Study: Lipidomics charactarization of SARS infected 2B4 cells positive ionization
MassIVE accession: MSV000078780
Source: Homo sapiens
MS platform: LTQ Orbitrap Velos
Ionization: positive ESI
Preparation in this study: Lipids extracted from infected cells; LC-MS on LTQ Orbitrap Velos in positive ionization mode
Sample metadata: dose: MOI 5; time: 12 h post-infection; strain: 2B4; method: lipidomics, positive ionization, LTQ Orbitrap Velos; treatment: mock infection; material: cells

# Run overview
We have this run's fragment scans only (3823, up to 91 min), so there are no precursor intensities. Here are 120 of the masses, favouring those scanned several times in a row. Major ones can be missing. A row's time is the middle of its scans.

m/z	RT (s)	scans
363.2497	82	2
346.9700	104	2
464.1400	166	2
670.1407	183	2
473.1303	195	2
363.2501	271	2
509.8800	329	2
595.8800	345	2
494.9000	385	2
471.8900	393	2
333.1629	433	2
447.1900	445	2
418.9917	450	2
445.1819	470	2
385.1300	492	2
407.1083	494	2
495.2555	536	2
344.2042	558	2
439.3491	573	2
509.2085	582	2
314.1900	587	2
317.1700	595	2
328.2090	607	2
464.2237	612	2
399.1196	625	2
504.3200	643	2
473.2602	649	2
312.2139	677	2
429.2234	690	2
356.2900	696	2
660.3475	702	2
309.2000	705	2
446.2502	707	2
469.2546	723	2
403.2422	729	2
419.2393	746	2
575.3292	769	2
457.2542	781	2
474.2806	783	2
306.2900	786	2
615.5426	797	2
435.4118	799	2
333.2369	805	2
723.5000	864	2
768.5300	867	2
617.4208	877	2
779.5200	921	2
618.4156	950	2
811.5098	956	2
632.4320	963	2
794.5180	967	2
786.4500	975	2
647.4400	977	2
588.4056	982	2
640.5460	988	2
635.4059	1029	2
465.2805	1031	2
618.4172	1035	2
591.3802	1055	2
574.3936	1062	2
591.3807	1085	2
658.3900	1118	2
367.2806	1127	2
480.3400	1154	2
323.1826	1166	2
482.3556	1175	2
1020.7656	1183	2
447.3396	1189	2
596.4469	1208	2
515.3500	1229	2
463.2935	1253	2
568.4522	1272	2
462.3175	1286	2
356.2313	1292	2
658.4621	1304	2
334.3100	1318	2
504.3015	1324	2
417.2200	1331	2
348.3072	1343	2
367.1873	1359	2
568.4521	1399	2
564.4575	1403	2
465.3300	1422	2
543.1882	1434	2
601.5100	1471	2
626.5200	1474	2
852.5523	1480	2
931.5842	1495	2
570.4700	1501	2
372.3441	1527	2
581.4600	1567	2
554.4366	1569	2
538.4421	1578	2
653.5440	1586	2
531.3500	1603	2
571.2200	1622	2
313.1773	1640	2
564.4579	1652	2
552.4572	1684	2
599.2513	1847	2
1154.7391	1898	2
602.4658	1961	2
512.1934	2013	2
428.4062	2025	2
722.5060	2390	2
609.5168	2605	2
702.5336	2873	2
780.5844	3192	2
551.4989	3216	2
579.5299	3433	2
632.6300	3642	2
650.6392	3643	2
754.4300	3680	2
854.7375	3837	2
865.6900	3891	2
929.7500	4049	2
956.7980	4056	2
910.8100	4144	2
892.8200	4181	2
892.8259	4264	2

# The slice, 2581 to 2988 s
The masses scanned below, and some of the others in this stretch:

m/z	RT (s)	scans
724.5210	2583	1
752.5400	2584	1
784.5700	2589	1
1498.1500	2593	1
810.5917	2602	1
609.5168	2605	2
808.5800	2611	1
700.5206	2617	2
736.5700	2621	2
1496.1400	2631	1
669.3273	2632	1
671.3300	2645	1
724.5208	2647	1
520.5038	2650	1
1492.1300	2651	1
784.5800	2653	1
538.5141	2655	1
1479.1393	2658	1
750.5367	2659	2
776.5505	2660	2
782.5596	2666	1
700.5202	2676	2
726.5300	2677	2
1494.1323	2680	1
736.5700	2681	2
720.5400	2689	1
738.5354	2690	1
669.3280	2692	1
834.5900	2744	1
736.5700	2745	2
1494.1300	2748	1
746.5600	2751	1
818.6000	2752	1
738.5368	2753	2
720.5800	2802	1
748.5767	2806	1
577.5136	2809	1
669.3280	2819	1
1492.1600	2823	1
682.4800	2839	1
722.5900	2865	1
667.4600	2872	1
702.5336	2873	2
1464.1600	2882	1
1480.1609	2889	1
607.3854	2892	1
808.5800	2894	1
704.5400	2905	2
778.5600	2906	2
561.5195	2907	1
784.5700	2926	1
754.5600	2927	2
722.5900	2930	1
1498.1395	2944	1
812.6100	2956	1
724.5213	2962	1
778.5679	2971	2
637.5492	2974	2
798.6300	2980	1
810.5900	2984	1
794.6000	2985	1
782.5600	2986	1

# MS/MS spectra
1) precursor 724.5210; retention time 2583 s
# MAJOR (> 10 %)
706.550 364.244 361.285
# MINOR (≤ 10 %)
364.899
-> The ion is C41H75NO7P+. Class: Glycerophospholipids. This scan alone may not settle the call.
Annotated peaks: 364.244: C21H34NO4+

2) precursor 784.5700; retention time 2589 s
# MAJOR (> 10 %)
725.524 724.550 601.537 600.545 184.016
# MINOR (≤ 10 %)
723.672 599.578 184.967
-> Best ion formula, uncertain: C42H82NNaO8P+. The selected precursor is its M+2 isotope peak.

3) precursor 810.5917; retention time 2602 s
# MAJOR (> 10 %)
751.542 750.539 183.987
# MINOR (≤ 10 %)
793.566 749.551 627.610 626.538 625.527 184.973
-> Best ion formula, uncertain: C46H85NO8P+.

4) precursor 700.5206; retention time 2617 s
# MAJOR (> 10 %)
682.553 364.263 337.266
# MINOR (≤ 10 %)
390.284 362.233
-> The ion is C39H75NO7P+. This scan alone may not settle the call.

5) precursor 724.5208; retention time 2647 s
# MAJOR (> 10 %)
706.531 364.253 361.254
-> The ion is C41H75NO7P+. This scan alone may not settle the call.

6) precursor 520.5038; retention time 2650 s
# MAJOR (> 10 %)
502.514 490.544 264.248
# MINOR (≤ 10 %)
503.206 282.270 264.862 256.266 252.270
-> The ion is C34H66NO2+. This scan alone may not settle the call. Much of the strong signal is not assigned to this ion.

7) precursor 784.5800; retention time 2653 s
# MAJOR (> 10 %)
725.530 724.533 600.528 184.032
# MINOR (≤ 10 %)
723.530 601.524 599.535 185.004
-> Best ion formula, uncertain: C44H83NO8P+. This scan alone may not settle the call.
Annotated peaks: 723.530: C42H76O7P+ loss of C2H7NO | 724.533: C42H77O7P+• | 725.530: C41H76NO7P+•

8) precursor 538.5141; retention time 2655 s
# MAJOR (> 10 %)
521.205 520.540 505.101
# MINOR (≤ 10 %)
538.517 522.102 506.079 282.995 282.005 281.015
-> Best ion formula, uncertain: C34H68NO3+. This scan alone may not settle the call. Much of the strong signal is not assigned to this ion.

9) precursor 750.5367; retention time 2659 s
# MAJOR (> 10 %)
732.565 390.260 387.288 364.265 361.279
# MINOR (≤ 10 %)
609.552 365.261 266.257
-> The ion is C43H77NO7P+.

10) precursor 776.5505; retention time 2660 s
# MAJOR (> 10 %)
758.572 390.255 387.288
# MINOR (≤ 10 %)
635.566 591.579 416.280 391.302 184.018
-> Best ion formula, uncertain: C45H79NO7P+. This scan alone may not settle the call.

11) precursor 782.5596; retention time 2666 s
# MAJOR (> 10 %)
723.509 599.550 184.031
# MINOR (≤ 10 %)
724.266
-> A weak lead: PC 34:1, C42H82NO8P, [M+Na]+.
Annotated peaks: 599.550: C37H76O3P+

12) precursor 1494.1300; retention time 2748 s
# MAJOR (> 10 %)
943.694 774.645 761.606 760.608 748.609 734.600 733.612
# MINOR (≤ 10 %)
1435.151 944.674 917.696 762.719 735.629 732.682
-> Best ion formula, uncertain: C80H164N2NaO16P2+. This ion alone may not settle the call. Much of the strong signal is not assigned to this ion.

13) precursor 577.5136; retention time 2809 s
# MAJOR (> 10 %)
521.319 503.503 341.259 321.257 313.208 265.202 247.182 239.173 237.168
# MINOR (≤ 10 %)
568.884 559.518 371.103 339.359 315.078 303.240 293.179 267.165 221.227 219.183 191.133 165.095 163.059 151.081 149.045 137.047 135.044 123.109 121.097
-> Best ion formula, uncertain: C37H69O4+. This scan alone may not settle the call.

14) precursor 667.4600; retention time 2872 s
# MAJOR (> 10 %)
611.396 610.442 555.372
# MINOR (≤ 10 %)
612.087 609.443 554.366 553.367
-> Ranked ion formulas (unconfirmed): C33H68N2O9P+ 0.18.

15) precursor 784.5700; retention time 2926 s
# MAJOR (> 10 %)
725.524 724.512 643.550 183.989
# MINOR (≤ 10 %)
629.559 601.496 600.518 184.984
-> Best ion formula, uncertain: C44H81NO8P+. The selected precursor is its M+2 isotope peak.

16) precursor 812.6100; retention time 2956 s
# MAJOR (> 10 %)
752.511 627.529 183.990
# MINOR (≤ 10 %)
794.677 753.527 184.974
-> Best ion formula, uncertain: C46H87NO8P+. This scan alone may not settle the call.
Annotated peaks: 183.990: C7H5O4P+• | 627.529: C41H71O4+

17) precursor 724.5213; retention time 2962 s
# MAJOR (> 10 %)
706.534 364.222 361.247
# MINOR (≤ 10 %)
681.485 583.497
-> Best ion formula, uncertain: C41H75NO7P+. Class: Glycerophospholipids. This scan alone may not settle the call.
Annotated peaks: 361.247: C19H38O4P+ | 364.222: C17H35NO5P+

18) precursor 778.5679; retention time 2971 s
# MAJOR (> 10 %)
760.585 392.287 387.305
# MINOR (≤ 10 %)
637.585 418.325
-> Best ion formula, uncertain: C45H81NO7P+. This scan alone may not settle the call.

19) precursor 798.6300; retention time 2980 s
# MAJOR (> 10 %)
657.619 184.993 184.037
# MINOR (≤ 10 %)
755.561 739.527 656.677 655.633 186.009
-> Best ion formula, uncertain: C46H89NO7P+. This scan alone may not settle the call.

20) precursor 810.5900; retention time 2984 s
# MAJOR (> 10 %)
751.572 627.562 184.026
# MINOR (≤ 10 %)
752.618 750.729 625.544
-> Best ion formula, uncertain: C46H85NO8P+. This scan alone may not settle the call. Much of the strong signal is not assigned to this ion.

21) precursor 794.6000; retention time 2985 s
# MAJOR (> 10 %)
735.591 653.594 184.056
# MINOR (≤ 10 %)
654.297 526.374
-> Best ion formula, uncertain: C46H85NO7P+. This scan alone may not settle the call.
Annotated peaks: 653.594: C41H82O3P+

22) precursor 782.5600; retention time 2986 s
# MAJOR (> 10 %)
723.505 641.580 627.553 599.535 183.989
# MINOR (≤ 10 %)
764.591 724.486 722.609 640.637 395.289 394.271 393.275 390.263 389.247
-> Best ion formula, uncertain: C42H82NNaO8P+. This scan alone may not settle the call.

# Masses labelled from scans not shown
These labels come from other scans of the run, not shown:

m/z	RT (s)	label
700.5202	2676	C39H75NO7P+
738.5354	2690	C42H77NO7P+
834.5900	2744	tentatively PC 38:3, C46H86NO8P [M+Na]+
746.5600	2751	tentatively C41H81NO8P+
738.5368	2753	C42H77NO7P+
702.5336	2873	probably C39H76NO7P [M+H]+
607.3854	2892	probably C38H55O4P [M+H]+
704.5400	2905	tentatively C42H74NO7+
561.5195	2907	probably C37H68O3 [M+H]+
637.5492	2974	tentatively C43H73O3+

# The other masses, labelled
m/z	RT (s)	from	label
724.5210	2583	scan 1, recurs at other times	probably C41H75NO7P+ (perhaps background, or a peak's tail)
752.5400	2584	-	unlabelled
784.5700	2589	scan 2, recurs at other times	perhaps an isotope peak of C42H82NNaO8P+ (perhaps background, or a peak's tail)
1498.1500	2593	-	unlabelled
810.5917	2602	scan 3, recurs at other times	tentatively C46H85NO8P+ (perhaps background, or a peak's tail)
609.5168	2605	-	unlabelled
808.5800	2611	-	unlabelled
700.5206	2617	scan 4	probably C39H75NO7P+
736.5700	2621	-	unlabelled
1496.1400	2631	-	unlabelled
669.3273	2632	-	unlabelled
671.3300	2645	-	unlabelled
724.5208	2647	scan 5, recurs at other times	probably C41H75NO7P+ (perhaps background, or a peak's tail)
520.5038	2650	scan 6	probably C34H66NO2+ (the spectrum may be mixed)
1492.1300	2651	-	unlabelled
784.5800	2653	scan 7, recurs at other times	tentatively C44H83NO8P+ (perhaps background, or a peak's tail)
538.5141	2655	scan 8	tentatively C34H68NO3+ (the spectrum may be mixed)
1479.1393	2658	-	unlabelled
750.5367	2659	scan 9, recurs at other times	probably C43H77NO7P+ (perhaps background, or a peak's tail)
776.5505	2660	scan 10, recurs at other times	tentatively C45H79NO7P+ (perhaps background, or a peak's tail)
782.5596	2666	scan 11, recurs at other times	tentatively PC 34:1, C42H82NO8P [M+Na]+ (perhaps background, or a peak's tail)
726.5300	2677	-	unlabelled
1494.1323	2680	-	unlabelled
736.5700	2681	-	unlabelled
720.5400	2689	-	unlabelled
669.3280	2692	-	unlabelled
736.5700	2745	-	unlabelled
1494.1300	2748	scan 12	tentatively C80H164N2NaO16P2+ (the spectrum may be mixed)
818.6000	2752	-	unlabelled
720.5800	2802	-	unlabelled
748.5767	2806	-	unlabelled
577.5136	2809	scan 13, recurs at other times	tentatively C37H69O4+ (perhaps background, or a peak's tail)
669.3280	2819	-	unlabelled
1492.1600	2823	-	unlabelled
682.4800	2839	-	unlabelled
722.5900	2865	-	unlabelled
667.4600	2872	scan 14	unlabelled
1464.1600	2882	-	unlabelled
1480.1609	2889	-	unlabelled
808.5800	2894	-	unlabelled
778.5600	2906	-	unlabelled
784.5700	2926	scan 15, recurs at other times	perhaps an isotope peak of C44H81NO8P+ (perhaps background, or a peak's tail)
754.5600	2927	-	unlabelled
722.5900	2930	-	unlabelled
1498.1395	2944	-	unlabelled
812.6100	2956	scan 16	tentatively C46H87NO8P+
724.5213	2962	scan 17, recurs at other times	tentatively C41H75NO7P+ (perhaps background, or a peak's tail)
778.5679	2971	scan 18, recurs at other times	tentatively C45H81NO7P+ (perhaps background, or a peak's tail)
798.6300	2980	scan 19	tentatively C46H89NO7P+
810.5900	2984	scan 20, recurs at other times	tentatively C46H85NO8P+ (the spectrum may be mixed) (perhaps background, or a peak's tail)
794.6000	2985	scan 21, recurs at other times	tentatively C46H85NO7P+ (perhaps background, or a peak's tail)
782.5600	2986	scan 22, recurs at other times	tentatively C42H82NNaO8P+ (perhaps background, or a peak's tail)